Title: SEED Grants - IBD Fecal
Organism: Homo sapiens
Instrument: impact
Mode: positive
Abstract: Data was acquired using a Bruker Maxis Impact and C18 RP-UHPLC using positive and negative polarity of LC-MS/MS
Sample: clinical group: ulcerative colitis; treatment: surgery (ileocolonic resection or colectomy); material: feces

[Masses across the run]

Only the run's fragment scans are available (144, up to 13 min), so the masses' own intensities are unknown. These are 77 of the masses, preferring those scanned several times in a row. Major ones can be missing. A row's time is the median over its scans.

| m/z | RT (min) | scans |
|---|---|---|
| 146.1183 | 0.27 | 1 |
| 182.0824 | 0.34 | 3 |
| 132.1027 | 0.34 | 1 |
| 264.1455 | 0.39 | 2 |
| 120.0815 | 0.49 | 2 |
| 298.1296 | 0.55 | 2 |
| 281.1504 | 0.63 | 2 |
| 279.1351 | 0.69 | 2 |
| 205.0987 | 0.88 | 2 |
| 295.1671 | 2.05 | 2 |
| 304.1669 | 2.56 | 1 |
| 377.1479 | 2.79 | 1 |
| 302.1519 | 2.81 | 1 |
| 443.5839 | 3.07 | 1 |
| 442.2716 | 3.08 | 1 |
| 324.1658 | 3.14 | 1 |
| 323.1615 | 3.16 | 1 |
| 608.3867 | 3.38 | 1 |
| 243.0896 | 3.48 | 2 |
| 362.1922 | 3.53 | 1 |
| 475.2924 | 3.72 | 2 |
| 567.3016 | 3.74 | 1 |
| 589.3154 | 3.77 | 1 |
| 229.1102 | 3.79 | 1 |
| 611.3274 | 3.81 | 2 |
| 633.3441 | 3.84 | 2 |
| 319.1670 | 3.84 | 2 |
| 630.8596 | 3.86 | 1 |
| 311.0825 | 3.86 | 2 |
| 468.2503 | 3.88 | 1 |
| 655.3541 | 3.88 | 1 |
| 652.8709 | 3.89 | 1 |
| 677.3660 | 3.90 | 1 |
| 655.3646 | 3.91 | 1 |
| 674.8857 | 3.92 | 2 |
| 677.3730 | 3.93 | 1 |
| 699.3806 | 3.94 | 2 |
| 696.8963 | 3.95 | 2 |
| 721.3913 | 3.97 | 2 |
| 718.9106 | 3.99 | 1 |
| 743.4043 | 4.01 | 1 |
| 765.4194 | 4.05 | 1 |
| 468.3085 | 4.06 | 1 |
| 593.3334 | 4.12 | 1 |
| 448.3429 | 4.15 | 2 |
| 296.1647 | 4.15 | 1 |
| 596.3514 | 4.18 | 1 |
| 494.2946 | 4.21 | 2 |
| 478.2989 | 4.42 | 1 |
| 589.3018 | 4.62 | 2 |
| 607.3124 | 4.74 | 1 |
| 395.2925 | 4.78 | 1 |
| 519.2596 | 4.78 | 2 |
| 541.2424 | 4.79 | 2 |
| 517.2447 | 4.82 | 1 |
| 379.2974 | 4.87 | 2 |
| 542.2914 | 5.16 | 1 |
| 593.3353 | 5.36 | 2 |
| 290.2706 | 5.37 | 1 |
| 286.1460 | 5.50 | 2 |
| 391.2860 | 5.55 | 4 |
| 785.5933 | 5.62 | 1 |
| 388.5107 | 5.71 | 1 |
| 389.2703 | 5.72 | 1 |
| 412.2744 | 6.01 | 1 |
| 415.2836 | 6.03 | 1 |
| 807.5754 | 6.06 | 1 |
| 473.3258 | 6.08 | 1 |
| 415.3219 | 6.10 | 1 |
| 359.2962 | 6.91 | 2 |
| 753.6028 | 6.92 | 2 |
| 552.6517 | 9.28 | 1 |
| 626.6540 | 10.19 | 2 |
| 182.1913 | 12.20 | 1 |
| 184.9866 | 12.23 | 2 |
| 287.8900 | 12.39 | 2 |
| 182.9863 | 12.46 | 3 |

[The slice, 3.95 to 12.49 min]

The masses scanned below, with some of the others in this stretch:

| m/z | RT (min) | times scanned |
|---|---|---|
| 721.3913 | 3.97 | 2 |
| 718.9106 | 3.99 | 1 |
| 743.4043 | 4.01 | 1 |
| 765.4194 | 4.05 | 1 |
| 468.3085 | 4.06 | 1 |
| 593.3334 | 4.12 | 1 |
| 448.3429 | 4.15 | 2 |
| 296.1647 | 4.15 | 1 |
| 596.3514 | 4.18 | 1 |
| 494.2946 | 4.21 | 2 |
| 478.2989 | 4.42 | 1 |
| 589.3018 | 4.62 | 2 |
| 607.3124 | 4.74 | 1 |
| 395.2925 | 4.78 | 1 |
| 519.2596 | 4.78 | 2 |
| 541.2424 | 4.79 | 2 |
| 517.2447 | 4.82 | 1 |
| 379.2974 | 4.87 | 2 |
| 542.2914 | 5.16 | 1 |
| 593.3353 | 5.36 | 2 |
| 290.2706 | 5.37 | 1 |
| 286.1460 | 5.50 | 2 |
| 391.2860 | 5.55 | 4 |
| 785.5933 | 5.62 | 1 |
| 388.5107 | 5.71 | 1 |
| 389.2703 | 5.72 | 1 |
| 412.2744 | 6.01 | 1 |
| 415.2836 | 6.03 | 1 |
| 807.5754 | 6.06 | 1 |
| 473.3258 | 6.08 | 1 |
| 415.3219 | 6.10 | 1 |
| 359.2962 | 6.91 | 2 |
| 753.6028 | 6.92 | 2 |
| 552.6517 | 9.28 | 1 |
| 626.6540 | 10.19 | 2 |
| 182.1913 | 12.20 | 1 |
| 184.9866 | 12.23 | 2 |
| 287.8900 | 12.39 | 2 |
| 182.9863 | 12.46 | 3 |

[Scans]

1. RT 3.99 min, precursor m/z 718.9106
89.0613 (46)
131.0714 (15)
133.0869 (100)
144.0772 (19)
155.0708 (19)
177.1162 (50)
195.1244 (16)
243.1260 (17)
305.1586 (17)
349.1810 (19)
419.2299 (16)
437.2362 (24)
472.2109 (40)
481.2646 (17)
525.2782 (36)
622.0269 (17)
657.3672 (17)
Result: Low-mass fragments fit 144.0772 C5H10N3O2+, 89.0613 C4H9O2+. Commonly read as 89.0613 (polyethylene glycol unit), though other structures fit.

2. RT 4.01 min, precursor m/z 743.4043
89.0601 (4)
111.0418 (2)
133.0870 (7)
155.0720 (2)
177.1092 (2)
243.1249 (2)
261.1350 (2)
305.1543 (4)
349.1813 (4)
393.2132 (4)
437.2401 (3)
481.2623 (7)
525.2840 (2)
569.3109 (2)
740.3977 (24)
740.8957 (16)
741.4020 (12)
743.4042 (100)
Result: Low-mass fragments fit 155.0720 C8H11O3+, 89.0601 C4H9O2+. Commonly read as 89.0601 (polyethylene glycol unit), though other structures fit.

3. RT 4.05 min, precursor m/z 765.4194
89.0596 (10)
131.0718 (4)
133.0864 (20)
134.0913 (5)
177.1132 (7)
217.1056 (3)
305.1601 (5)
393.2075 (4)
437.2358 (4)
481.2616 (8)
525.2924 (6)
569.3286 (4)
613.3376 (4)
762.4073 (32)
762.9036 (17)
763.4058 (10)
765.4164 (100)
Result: Low-mass fragments fit 131.0718 C6H11O3+, 89.0596 C4H9O2+. Commonly read as 89.0596 (polyethylene glycol unit), though other structures fit.

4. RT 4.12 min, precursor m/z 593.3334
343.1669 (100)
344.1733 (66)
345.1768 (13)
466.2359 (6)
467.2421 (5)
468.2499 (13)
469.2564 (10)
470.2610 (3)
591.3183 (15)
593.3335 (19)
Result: Likely formula C33H44N4O6 ([M+H]+, ion C33H45N4O6+). (p = 0.88).
Candidates for C33H44N4O6 [M+H]+, with the chance of each:
  CCC1=C(C)C(=O)NC1CC1=NC(=Cc2[nH]c(CC3NC(=O)C(CC)C3C)c(C)c2CCC(=O)O)C(CCC(=O)O)=C1C (in silico): 12%
  CCC=C(C)C(Cc1[nH]c(C=C2N=C(CC3NC(=O)C(C)=C3CC)C(C)=C2CCC(=O)O)c(CCC(=O)O)c1C)NC=O: 4%
  not listed: 84%
Peak formulas, by exact mass:
  593.3335 precursor
  468.2499 C26H34N3O5+ (C7H11NO lost)
  466.2359 C26H32N3O5+ (C7H13NO lost)
  343.1669 C19H23N2O4+

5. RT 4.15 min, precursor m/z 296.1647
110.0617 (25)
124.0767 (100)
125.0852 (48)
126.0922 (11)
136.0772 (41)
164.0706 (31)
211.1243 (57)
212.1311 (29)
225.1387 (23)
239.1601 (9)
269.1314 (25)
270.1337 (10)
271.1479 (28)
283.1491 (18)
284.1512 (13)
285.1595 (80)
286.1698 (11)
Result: Low-mass fragments fit 136.0772 C8H10NO+, 110.0617 C6H8NO+. Commonly read as 136.0772 (tyrosine immonium), though other structures fit.

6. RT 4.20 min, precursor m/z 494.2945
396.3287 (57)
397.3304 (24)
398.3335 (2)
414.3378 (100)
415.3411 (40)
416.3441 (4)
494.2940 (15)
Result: Likely formula C27H43NO5S ([M+H]+, ion C27H44NO5S+). (p = 0.81).
Peak formulas, by exact mass:
  494.2940 precursor
  414.3378 C27H44NO2+ (SO3 lost)
  396.3287 C27H42NO+ (H2O4S lost)

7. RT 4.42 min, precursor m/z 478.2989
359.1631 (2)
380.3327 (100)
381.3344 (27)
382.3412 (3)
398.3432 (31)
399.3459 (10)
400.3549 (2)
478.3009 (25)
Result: Ion formula probably C27H44NO4S+. (p = 0.63).
Peak formulas, by exact mass:
  478.3009 precursor
  398.3432 C27H44NO+ (SO3 lost)
  380.3327 C27H42N+ (H2O4S lost)

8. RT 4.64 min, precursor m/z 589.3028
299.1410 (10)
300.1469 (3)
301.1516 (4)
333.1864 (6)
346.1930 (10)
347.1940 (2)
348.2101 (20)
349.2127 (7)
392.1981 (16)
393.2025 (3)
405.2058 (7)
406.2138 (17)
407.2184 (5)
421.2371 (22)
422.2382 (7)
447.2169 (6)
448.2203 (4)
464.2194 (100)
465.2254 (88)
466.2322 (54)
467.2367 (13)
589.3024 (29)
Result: Likely formula C33H40N4O6 ([M+H]+, ion C33H41N4O6+). (p = 0.87). Likely class: Tetrapyrroles and derivatives.
Candidates for C33H40N4O6 [M+H]+, with the chance of each:
  CC=C1C(=CC2=NC(=Cc3[nH]c(CC4NC(=O)C(CC)=C4C)c(C)c3CCC(=O)O)C(CCC(=O)O)=C2C)NC(=O)C1C (in silico): 13%
  not listed: 87%
Peak formulas, by exact mass:
  589.3024 precursor
  465.2254 C26H31N3O5+•
  464.2194 C26H30N3O5+ (C7H11NO lost)
  447.2169 C28H31O5+ (C5H10N4O lost)
  406.2138 C24H28N3O3+ (C9H13NO3 lost)
  392.1981 C23H26N3O3+ (C10H15NO3 lost)
  348.2101 C22H26N3O+
  346.1930 C22H24N3O+
  333.1864 C23H25O2+
  301.1516 C12H21N4O5+
  299.1410 C17H19N2O3+

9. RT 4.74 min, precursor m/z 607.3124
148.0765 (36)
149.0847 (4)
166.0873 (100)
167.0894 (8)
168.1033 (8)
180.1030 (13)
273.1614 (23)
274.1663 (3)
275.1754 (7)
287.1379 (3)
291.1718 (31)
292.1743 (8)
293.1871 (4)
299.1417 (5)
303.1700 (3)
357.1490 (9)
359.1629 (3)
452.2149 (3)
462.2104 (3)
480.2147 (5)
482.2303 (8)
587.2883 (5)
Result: Likely formula C33H42N4O7 ([M+H]+, ion C33H43N4O7+). (p = 0.71).
Peak formulas, by exact mass:
  482.2303 C26H32N3O6+ (C7H11NO lost)
  480.2147 C26H30N3O6+ (C7H13NO lost)
  299.1417 C17H19N2O3+
  291.1718 C16H23N2O3+
  275.1754 C16H23N2O2+
  273.1614 C16H21N2O2+
  180.1030 C10H14NO2+
  168.1033 C9H14NO2+
  166.0873 C9H12NO2+
  148.0765 C9H10NO+

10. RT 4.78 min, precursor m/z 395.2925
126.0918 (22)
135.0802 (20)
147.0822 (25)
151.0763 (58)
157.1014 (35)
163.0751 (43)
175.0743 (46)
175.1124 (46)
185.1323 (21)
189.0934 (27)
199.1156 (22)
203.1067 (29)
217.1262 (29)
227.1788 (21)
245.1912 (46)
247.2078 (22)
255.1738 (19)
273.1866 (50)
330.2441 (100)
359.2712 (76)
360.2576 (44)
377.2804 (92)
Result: Likely formula C22H38N2O4 ([M+H]+, ion C22H39N2O4+). This scan alone may not settle the call. (p = 0.73).
Peak formulas, by exact mass:
  377.2804 C22H37N2O3+ (H2O lost)
  360.2576 C22H34NO3+ (H2O + NH3 lost)
  359.2712 C22H35N2O2+ (2 H2O lost)
  330.2441 C21H32NO2+
  247.2078 C17H27O+ (C5H12N2O3 lost)
  245.1912 C17H25O+ (C5H14N2O3 lost)
  203.1067 C13H15O2+
  189.0934 C12H13O2+
  185.1323 C14H17+
  175.1124 C12H15O+
  157.1014 C12H13+
  151.0763 C9H11O2+
  147.0822 C10H11O+
  135.0802 C9H11O+
  126.0918 C7H12NO+

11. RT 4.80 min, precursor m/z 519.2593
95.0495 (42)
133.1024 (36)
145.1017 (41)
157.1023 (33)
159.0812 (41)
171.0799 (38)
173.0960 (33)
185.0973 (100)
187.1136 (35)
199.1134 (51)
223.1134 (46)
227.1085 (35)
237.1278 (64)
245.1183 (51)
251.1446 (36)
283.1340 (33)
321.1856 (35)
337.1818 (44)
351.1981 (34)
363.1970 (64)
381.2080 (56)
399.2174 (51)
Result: Ion formula probably C28H39O9+. (p = 0.87).
Peak formulas, by exact mass:
  399.2174 C24H31O5+ (C4H8O4 lost)
  381.2080 C24H29O4+ (C4H10O5 lost)
  351.1981 C23H27O3+ (C5H12O6 lost)
  337.1818 C22H25O3+ (C6H14O6 lost)
  321.1856 C22H25O2+ (C6H14O7 lost)
  283.1340 C18H19O3+
  251.1446 C18H19O+
  245.1183 C15H17O3+
  237.1278 C17H17O+
  227.1085 C15H15O2+
  223.1134 C16H15O+
  199.1134 C14H15O+
  187.1136 C13H15O+
  185.0973 C13H13O+
  173.0960 C12H13O+
  159.0812 C11H11O+
  157.1023 C12H13+
  145.1017 C11H13+
  133.1024 C10H13+
  95.0495 C6H7O+

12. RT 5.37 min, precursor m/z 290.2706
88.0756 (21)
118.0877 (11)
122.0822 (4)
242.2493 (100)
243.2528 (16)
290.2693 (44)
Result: Likely formula C16H35NO3 ([M+H]+, ion C16H36NO3+). (p = 0.81).
Candidates for C16H35NO3 [M+H]+, with the chance of each:
  N,N-bis(2-hydroxyethyl)dodecan-1-amine oxide, CCCCCCCCCCCC[N+]([O-])(CCO)CCO: 46%
  not listed: 54%
Peak formulas, by exact mass:
  290.2693 precursor
  242.2493 C15H32NO+ (CH4O2 lost)
  122.0822 C4H12NO3+ (C12H24 lost)
  118.0877 C5H12NO2+ (C11H24O lost)
  88.0756 C4H10NO+

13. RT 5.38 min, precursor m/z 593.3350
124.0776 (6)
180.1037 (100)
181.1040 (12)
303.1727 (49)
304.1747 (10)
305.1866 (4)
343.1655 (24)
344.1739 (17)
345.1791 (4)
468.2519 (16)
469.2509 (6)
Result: [M+H]+ of C33H44N4O6; best candidate, uncertain: Urobilinogen, CCC1=C(C)C(Cc2[nH]c(Cc3[nH]c(CC4NC(=O)C(C)=C4CC)c(C)c3CCC(=O)O)c(CCC(=O)O)c2C)NC1=O. (p = 0.65).
Candidates for C33H44N4O6 [M+H]+, with the chance of each:
  Urobilinogen, CCC1=C(C)C(Cc2[nH]c(Cc3[nH]c(CC4NC(=O)C(C)=C4CC)c(C)c3CCC(=O)O)c(CCC(=O)O)c2C)NC1=O: 65%
  CCC1=C(C)C(Cc2[nH]c(Cc3[nH]c(CC4NC(=O)C(CC)=C4C)c(C)c3CCC(=O)O)c(CCC(=O)O)c2C)NC1=O: 6%
  not listed: 29%
Peak formulas, by exact mass:
  468.2519 C26H34N3O5+ (C7H11NO lost)
  344.1739 C19H24N2O4+•
  303.1727 C17H23N2O3+
  180.1037 C10H14NO2+
  124.0776 C7H10NO+

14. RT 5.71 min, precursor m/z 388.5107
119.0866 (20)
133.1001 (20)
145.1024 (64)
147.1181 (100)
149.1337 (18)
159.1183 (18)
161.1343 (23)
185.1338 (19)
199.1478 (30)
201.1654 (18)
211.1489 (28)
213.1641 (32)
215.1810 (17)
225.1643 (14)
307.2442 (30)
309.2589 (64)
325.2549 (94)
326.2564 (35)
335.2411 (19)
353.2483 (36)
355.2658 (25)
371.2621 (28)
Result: Low-mass fragments fit 161.1343 C12H17+, 159.1183 C12H15+, 149.1337 C11H17+, 147.1181 C11H15+, 145.1024 C11H13+, 119.0866 C9H11+.

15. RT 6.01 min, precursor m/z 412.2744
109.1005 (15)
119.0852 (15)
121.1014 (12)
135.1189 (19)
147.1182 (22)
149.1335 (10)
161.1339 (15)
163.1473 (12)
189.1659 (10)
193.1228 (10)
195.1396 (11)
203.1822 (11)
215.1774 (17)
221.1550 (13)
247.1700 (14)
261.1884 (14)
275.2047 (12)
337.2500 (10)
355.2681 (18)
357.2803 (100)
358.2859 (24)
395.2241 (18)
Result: Low-mass fragments fit 161.1339 C12H17+, 149.1335 C11H17+, 147.1182 C11H15+, 121.1014 C9H13+.

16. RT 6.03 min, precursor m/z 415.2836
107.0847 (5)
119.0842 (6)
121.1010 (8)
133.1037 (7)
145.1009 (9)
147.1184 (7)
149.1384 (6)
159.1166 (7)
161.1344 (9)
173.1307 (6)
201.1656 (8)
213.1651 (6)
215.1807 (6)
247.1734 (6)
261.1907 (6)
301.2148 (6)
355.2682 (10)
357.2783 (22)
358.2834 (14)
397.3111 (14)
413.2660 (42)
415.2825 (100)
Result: The ion is C24H40NaO4+.

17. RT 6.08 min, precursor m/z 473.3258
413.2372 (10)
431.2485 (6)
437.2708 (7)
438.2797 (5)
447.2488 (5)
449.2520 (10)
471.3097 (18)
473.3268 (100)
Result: Ion formula probably C27H46NaO5+.

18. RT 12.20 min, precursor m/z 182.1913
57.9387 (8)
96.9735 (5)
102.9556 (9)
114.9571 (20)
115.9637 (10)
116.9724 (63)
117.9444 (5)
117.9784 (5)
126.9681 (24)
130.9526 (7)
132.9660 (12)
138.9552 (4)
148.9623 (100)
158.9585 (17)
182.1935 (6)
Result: Likely inorganic or metal-containing ion. (p = 0.80)

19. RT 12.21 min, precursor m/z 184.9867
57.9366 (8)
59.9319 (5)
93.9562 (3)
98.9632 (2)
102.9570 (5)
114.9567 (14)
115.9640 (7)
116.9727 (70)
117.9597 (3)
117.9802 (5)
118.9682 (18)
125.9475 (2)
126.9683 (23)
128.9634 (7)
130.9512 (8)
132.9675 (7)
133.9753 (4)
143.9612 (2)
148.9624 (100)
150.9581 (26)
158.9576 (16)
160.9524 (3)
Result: Likely inorganic or metal-containing ion. (p = 0.80)

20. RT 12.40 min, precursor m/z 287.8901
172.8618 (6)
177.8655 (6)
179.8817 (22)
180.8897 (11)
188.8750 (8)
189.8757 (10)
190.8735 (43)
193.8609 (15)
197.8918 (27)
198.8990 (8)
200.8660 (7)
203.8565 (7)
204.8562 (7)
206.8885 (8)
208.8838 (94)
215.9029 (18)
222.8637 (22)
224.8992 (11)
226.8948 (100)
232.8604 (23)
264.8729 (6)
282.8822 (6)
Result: Likely inorganic or metal-containing ion. (p = 0.80)

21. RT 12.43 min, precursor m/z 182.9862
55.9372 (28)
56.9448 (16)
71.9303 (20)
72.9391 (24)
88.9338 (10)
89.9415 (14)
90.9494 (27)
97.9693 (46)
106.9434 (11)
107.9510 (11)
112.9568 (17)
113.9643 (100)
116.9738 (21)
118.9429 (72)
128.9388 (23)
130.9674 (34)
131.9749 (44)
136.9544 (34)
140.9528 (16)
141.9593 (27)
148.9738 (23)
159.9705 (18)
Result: Likely inorganic or metal-containing ion. (p = 0.80)

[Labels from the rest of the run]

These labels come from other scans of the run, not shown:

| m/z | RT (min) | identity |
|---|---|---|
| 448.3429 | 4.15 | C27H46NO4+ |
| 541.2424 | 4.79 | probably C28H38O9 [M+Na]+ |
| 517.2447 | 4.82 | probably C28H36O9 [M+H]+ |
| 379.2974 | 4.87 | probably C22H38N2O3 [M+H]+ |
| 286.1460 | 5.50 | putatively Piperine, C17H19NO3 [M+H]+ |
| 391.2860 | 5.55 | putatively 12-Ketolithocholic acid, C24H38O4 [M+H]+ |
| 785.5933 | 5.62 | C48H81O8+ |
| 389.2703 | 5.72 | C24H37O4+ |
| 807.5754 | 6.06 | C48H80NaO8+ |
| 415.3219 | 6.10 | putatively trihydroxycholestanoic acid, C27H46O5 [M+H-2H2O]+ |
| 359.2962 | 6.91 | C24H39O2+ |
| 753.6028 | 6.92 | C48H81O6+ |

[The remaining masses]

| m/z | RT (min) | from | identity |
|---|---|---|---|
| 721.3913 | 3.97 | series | probably a PEG-type polymer or detergent, one of a series 44.026 Da apart in neutral mass |
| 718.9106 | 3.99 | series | probably a PEG-type polymer or detergent, one of a series 44.026 Da apart in neutral mass |
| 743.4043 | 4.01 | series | probably a PEG-type polymer or detergent, one of a series 44.026 Da apart in neutral mass |
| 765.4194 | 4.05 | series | probably a PEG-type polymer or detergent, one of a series 44.026 Da apart in neutral mass |
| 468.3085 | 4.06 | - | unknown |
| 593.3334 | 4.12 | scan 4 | probably C33H44N4O6 [M+H]+ |
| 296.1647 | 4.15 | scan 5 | unknown |
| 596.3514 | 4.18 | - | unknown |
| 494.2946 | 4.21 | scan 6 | probably C27H43NO5S [M+H]+ |
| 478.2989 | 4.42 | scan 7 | tentatively C27H44NO4S+ |
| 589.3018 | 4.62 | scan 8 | probably C33H40N4O6 [M+H]+ |
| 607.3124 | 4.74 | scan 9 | probably C33H42N4O7 [M+H]+ |
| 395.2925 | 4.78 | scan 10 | probably C22H38N2O4 [M+H]+ |
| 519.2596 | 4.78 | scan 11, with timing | probably [M+H]+ of the molecule that gives 541.2424 (C28H38O9) |
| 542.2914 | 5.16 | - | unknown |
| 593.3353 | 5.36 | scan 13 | tentatively Urobilinogen, C33H44N4O6 [M+H]+ |
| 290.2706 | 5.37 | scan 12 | probably C16H35NO3 [M+H]+ |
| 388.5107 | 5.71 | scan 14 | unknown |
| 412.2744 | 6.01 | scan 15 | unknown |
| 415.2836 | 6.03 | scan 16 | probably C24H40NaO4+ |
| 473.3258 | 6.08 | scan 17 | tentatively C27H46NaO5+ |
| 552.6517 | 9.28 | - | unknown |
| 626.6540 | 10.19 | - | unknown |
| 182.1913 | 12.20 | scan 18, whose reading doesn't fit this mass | unknown |
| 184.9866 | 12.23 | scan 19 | probably an inorganic or metal-containing ion |
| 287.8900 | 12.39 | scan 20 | probably an inorganic or metal-containing ion |
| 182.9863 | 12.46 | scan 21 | probably an inorganic or metal-containing ion |

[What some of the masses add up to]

- At 4.79 min, 2 masses probably come from one molecule, C28H38O9: 541.2424 [M+Na]+ and 519.2596 [M+H]+.